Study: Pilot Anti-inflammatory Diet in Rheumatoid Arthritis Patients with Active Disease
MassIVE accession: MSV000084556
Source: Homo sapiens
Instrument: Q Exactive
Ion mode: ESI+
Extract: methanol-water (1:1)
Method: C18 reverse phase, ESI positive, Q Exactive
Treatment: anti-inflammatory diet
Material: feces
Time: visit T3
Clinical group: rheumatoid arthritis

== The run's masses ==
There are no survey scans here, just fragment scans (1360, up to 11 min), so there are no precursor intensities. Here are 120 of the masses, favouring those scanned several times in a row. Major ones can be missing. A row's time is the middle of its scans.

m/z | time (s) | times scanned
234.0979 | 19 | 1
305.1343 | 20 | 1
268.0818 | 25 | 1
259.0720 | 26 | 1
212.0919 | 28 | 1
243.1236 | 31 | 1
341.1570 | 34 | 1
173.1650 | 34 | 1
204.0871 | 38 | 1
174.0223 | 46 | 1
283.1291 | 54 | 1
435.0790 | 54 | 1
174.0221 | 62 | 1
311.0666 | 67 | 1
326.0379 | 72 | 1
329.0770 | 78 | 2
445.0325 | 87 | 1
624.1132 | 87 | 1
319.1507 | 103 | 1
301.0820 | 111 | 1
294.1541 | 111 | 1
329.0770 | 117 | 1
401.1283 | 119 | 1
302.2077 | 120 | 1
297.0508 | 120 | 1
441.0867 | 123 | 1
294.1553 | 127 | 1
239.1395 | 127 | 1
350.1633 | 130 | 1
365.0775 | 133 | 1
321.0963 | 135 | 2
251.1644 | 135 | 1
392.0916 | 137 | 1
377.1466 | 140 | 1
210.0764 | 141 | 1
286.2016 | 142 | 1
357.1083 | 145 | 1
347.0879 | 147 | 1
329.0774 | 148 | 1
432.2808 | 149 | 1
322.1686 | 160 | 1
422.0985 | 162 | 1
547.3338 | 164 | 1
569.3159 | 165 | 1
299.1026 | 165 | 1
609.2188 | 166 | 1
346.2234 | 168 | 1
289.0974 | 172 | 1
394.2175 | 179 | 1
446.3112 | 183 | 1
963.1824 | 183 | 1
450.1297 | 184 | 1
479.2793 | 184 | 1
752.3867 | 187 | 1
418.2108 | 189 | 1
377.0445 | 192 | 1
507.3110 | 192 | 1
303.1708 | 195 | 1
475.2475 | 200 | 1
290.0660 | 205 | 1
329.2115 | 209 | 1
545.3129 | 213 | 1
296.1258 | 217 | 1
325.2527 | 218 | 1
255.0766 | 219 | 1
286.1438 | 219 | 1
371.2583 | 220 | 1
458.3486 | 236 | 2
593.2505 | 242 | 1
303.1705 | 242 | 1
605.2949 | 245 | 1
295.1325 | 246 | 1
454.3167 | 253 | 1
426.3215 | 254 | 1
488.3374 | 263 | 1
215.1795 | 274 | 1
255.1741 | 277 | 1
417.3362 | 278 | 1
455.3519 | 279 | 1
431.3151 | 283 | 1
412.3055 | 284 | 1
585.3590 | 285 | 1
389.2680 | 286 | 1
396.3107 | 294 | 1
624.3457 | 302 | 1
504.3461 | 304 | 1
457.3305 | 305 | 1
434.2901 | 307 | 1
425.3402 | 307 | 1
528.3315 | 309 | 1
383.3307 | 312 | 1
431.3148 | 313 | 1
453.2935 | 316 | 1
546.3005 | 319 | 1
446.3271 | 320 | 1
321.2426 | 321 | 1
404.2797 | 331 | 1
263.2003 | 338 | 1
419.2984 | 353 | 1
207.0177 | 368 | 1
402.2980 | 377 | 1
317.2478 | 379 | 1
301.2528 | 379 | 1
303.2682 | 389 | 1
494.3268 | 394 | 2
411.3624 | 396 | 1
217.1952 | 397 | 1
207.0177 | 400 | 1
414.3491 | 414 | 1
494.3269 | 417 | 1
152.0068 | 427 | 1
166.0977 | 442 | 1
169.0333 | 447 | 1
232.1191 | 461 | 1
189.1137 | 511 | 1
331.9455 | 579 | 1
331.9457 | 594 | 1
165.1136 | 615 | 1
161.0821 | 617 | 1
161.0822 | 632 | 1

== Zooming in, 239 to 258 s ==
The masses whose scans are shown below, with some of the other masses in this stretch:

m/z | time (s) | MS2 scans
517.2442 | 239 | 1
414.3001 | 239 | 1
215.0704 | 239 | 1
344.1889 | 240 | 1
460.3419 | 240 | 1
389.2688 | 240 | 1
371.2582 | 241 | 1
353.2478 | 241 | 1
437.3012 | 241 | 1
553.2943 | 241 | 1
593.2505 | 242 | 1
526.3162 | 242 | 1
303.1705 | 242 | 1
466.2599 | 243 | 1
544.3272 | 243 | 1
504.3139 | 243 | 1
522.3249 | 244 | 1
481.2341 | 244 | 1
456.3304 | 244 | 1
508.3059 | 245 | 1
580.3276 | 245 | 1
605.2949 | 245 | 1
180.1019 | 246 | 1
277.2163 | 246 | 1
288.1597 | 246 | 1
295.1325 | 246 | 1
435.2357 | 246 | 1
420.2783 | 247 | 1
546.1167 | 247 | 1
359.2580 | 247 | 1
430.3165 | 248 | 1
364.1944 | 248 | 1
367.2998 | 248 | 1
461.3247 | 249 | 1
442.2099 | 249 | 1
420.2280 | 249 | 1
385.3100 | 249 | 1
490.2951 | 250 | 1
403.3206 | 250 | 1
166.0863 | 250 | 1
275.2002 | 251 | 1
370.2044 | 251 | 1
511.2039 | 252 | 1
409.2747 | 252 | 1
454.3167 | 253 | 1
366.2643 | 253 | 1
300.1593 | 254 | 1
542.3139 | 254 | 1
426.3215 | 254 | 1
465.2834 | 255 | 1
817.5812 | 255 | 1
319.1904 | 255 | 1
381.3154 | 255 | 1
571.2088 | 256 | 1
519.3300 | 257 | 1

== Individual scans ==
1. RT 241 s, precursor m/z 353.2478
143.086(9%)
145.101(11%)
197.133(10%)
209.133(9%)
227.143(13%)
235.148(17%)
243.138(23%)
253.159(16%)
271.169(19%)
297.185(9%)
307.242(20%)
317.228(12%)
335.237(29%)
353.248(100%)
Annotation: Fragments: 335.237 C24H31O+, 243.138 C16H19O2+. Composition C24H33O2+; not identified further. Class: Steroids and steroid derivatives. Possibly formed in the source.

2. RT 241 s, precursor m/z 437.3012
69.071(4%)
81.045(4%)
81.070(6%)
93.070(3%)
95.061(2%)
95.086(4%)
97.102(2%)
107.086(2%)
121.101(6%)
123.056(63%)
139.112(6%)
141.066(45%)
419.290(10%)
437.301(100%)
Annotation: Peaks explained: 419.290 C24H39N2O4+, 141.066 C6H9N2O2+, 139.112 C9H15O+, 123.056 C6H7N2O+, 121.101 C9H13+, 81.070 C6H9+. Ion C24H41N2O5+, likely [M+H]+ of C24H40N2O5; structure open.

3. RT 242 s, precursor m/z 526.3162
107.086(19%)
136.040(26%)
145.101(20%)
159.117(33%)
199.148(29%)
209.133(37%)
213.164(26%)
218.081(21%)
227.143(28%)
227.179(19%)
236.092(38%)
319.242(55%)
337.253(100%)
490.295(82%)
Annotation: Fragments: 490.295 C31H40NO4+, 337.253 C24H33O+, 319.242 C24H31+. Ion formula probably C31H44NO6+.

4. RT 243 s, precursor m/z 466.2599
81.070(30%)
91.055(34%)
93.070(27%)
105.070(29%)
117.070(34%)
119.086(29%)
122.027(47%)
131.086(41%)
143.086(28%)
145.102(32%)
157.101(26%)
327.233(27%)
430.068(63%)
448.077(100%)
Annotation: Low-mass fragments fit 145.102 C11H13+, 131.086 C10H11+, 117.070 C9H9+, 91.055 C7H7+, 81.070 C6H9+.

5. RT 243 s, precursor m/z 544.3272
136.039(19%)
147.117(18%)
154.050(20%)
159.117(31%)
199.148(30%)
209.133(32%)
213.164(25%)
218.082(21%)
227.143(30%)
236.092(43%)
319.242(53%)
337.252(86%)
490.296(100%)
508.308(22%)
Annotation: Fragment formulas: 490.296 C31H40NO4+, 337.252 C24H33O+, 319.242 C24H31+. Ion C31H46NO7+, likely [M+H]+ of C31H45NO7; structure open. Class: Steroids and steroid derivatives.
Possible structures for C31H45NO7 [M+H]+ (probability): CC(CCC(=O)Nc1ccc(O)c(C(=O)O)c1)C1CCC2C3C(O)CC4CC(O)CCC4(C)C3CC(O)C12C (in silico) (0.17); none of these (0.83)

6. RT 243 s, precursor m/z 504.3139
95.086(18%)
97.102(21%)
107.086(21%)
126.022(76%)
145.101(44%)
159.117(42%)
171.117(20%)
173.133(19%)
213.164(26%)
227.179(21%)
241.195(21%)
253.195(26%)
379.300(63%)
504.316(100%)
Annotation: Composition C29H46NO4S+; not identified further. Another ion of the same compound would help confirm this.

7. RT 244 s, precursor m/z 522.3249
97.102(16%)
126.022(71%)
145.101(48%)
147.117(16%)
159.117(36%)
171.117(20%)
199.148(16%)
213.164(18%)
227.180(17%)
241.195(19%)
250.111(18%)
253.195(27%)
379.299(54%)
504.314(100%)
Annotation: Level 3: related to the [M+H-2H2O]+ ion of Taurocholic acid, CC(CCC(=O)NCCS(=O)(=O)O)C1CCC2C3C(O)CC4CC(O)CCC4(C)C3CC(O)C12C, with +C3H6 (+42.0470 Da). Ion formula C29H48NO5S+. The scaffold is a hypothesis.

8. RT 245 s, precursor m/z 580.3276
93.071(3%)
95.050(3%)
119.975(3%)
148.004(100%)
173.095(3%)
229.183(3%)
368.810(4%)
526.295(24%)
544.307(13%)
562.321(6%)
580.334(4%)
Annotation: [M+Na]+ of C29H51NO7S; a weak lead is CC(CCCC(C)C1CCC2C3C(O)CC4CC(O)CCC4(C)C3CC(O)C12C)C(=O)NCCS(=O)(=O)O or something close to it. Class: Steroids and steroid derivatives.

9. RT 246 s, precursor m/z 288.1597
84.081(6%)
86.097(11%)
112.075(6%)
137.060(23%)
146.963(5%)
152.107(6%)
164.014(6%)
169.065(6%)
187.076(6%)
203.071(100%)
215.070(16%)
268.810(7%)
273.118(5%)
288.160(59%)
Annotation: Peaks explained: 203.071 C12H11O3+, 137.060 C8H9O2+. [M+H]+ of C17H21NO3; best candidate, uncertain: Feruperin, COc1cc(C=CC=CC(=O)N2CCCCC2)ccc1O.
Possible structures for C17H21NO3 [M+H]+ (probability): Feruperin, COc1cc(C=CC=CC(=O)N2CCCCC2)ccc1O (0.60); none of these (0.40)

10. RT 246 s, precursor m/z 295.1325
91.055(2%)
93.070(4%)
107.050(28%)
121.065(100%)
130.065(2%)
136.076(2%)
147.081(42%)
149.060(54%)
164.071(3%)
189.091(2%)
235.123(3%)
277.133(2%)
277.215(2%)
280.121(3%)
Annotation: Assigned ions: 149.060 C9H9O2+, 121.065 C8H9O+. Composition C19H19O3+; not identified further.

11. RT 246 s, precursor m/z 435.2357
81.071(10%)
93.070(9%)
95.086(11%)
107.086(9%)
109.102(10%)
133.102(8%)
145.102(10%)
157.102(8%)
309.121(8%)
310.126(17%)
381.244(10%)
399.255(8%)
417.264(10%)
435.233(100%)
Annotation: Low-mass fragments fit 145.102 C11H13+, 109.102 C8H13+, 95.086 C7H11+, 93.070 C7H9+, 81.071 C6H9+.

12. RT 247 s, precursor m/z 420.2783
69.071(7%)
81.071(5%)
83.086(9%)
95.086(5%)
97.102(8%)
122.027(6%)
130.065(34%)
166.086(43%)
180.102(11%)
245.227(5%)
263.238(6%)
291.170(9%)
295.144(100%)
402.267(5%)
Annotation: Fragments: 166.086 C9H12NO2+, 130.065 C9H8N+. Ion C21H42NO5S+, likely [M+H]+ of C21H41NO5S; structure open.

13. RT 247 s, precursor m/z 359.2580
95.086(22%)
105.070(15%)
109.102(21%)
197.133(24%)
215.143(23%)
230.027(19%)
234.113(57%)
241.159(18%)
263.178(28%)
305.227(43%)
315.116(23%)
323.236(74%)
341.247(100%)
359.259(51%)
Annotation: Assigned ions: 341.247 C23H33O2+, 323.236 C23H31O+. Composition C23H35O3+; not identified further. Class: Steroids and steroid derivatives.

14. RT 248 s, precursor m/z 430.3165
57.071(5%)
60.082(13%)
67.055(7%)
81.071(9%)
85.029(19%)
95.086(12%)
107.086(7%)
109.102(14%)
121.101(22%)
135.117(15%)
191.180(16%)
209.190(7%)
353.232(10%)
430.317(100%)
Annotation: Fragments: 191.180 C14H23+, 135.117 C10H15+, 121.101 C9H13+, 85.029 C4H5O2+. Level 3: CAR 16:1;O2 | C23H43NO6 | [M+H]+.

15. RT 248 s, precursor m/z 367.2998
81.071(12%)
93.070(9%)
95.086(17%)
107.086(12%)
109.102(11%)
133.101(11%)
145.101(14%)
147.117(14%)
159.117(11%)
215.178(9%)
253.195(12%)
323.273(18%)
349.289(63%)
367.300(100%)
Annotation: Fragments: 349.289 C26H37+, 323.273 C24H35+, 95.086 C7H11+. Composition C26H39O+; not identified further. Class: Steroids and steroid derivatives.

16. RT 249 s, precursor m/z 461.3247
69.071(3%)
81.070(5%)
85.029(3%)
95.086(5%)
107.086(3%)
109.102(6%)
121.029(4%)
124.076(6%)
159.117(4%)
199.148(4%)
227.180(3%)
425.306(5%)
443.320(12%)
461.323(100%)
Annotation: Low-mass fragments fit 159.117 C12H15+, 124.076 C7H10NO+, 109.102 C8H13+, 95.086 C7H11+, 81.070 C6H9+.

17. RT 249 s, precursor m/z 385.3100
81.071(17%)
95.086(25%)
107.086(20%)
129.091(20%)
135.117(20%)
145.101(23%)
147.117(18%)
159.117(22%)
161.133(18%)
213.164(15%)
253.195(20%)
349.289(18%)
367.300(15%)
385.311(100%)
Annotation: Fragments: 159.117 C12H15+, 145.101 C11H13+, 135.117 C10H15+, 129.091 C7H13O2+, 107.086 C8H11+, 95.086 C7H11+. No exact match. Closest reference: 24-oxocholesterol (LMST01010133), CC(C)C(=O)CCC(C)C1CCC2C3CC=C4CC(O)CCC4(C)C3CCC12C ([M+H-H2O]+ 383.3308), shifted by +1.9793 (+O -CH2). Ion formula C26H41O2+. The scaffold is a hypothesis.

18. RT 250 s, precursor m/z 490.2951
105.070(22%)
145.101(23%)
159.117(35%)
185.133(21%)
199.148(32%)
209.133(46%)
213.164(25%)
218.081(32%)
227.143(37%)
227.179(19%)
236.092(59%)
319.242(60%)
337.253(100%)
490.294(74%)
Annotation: Ion formula probably C31H40NO4+. Another ion of the same compound would help confirm this.

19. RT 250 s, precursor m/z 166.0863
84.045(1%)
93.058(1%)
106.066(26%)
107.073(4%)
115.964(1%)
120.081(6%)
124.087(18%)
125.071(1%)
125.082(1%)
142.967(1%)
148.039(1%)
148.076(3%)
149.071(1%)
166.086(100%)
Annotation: Assigned product ions: 148.076 C9H10NO+, 120.081 C8H10N+, 106.066 C7H8N+. Ion C9H12NO2+, likely [M+H]+ of C9H11NO2; structure open.
Possible structures for C9H11NO2 [M+H]+ (probability): 3-(3-aminophenyl)propanoic acid, Nc1cccc(CCC(=O)O)c1 (0.22); 3-(4-Aminophenyl)propionic acid, Nc1ccc(CCC(=O)O)cc1 (0.04); none of these (0.74)

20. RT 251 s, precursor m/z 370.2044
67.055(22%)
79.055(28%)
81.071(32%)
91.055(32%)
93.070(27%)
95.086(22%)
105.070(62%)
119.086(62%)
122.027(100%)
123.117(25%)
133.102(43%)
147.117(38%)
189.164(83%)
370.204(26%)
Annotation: Fragment formulas: 189.164 C14H21+, 122.027 C3H8NO2S+, 119.086 C9H11+, 105.070 C8H9+. Ion C19H32NO4S+, likely [M+H]+ of C19H31NO4S; structure open.
Possible structures for C19H31NO4S [M+H]+ (probability): CCCCCCCC=CC=CC=CC(CC(=O)O)SCC(N)C(=O)O (in silico) (0.14); none of these (0.86)

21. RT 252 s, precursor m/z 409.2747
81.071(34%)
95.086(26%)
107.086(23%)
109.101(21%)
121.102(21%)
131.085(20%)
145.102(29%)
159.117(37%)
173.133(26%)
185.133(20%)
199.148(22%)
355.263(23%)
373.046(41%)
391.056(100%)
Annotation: Low-mass fragments fit 173.133 C13H17+, 159.117 C12H15+, 145.102 C11H13+, 95.086 C7H11+, 81.071 C6H9+.

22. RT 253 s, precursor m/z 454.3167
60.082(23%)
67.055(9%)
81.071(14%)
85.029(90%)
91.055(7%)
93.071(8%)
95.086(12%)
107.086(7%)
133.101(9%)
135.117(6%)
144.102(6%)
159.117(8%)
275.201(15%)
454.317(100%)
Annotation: Fragment formulas: 275.201 C18H27O2+, 85.029 C4H5O2+, 60.082 C3H10N+. acylcarnitine; CAR 18:3;O2; C25H43NO6; [M+H]+.

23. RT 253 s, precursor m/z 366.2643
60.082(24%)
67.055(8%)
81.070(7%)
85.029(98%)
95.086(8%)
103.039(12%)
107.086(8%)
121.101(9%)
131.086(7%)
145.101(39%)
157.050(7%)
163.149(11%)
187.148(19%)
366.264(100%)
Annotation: Probably CAR 14:3, C21H35NO4, as [M+H]+.

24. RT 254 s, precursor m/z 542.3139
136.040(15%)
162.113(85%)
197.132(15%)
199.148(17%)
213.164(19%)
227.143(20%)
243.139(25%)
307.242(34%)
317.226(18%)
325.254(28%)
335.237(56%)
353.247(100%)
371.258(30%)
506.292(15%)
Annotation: Precursor loses 2 H2O to 506.292. Low-mass fragments fit 162.113 C7H16NO3+.

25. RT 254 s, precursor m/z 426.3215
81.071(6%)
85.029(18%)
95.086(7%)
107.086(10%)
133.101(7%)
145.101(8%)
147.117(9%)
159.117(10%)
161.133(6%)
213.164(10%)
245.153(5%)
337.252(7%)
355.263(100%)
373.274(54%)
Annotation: Fragments: 373.274 C24H37O3+, 355.263 C24H35O2+, 85.029 C4H5O2+. Composition C24H44NO5+; not identified further.

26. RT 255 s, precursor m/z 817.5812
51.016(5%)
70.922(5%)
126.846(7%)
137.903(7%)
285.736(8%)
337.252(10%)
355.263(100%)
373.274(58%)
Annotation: Assigned product ions: 373.274 C24H37O3+, 355.263 C24H35O2+, 337.252 C24H33O+. Composition C48H81O10+; not identified further. Class: Steroids and steroid derivatives.

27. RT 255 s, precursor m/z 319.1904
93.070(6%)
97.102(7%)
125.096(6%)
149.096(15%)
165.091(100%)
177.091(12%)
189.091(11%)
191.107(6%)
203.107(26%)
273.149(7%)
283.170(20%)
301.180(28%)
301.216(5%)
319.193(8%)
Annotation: Fragment formulas: 301.180 C19H25O3+, 203.107 C13H15O2+, 165.091 C10H13O2+. Composition C19H27O4+; not identified further.

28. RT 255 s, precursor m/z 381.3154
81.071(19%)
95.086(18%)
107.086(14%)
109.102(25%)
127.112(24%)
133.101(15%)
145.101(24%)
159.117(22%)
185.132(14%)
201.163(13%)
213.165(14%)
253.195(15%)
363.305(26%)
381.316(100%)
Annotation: Assigned product ions: 363.305 C27H39+, 159.117 C12H15+, 145.101 C11H13+, 127.112 C8H15O+, 109.102 C8H13+, 81.071 C6H9+. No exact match. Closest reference: 24-oxocholesterol (LMST01010133), CC(C)C(=O)CCC(C)C1CCC2C3CC=C4CC(O)CCC4(C)C3CCC12C ([M+H-H2O]+ 383.3308), shifted by -2.0157 (-H2). Ion formula C27H41O+. The formula is firmer than the structure.

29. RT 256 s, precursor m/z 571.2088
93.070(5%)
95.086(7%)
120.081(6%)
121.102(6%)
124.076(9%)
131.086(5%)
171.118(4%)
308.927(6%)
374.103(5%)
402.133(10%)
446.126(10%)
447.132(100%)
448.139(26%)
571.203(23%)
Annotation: Low-mass fragments fit 124.076 C7H10NO+, 121.102 C9H13+, 120.081 C8H10N+, 95.086 C7H11+, 93.070 C7H9+.

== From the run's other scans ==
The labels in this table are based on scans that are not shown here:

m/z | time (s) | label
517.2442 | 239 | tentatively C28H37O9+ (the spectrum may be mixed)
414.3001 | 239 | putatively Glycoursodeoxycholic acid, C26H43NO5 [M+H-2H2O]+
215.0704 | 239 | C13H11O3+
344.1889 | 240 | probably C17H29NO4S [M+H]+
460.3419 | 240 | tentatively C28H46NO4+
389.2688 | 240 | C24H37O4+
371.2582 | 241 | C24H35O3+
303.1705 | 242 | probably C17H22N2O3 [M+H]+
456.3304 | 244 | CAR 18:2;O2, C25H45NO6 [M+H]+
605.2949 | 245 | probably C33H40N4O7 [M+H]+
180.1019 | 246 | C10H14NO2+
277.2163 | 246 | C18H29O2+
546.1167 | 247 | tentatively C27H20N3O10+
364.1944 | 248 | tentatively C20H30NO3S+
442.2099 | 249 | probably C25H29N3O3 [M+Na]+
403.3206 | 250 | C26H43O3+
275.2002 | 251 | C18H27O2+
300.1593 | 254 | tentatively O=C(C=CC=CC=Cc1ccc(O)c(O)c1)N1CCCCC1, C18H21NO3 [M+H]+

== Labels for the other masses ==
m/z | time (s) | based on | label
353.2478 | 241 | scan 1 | C24H33O2+
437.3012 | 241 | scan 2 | probably C24H40N2O5 [M+H]+
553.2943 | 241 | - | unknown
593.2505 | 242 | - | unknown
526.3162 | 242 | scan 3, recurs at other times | tentatively C31H44NO6+ (perhaps background, or a peak's tail)
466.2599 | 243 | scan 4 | unknown
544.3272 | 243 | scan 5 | probably C31H45NO7 [M+H]+
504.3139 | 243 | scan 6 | probably C29H46NO4S+
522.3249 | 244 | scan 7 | C29H48NO5S+
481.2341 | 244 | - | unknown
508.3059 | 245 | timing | probably [M+H-2H2O]+ of the molecule that gives 544.3272 (C31H45NO7)
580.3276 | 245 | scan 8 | tentatively CC(CCCC(C)C1CCC2C3C(O)CC4CC(O)CCC4(C)C3CC(O)C12C)C(=O)NCCS(=O)(=O)O or an isomer, C29H51NO7S [M+Na]+
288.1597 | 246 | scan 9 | tentatively Feruperin, C17H21NO3 [M+H]+
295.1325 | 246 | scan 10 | C19H19O3+
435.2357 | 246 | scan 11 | unknown
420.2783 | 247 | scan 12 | probably C21H41NO5S [M+H]+
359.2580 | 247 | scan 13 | C23H35O3+
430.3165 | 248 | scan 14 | CAR 16:1;O2, C23H43NO6 [M+H]+
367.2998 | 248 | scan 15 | C26H39O+
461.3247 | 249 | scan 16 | unknown
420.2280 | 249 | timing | probably [M+H]+ of the molecule that gives 442.2099 (C25H29N3O3)
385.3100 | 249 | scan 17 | C26H41O2+
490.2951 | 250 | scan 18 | tentatively C31H40NO4+
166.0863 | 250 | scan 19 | probably C9H11NO2 [M+H]+
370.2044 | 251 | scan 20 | probably C19H31NO4S [M+H]+
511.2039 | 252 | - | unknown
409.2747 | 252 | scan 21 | unknown
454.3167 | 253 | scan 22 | CAR 18:3;O2, C25H43NO6 [M+H]+
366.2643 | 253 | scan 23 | likely CAR 14:3, C21H35NO4 [M+H]+
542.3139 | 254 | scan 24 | unknown
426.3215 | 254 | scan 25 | C24H44NO5+
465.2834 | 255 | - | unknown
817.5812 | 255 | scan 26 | C48H81O10+
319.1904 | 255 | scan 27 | C19H27O4+
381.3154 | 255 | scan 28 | C27H41O+
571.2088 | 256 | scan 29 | unknown
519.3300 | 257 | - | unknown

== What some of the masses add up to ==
- At 243 s, 2 masses probably come from one molecule, C31H45NO7: 544.3272 [M+H]+ and 508.3059 [M+H-2H2O]+.
- At 249 s, 2 masses probably come from one molecule, C25H29N3O3: 442.2099 [M+Na]+ and 420.2280 [M+H]+.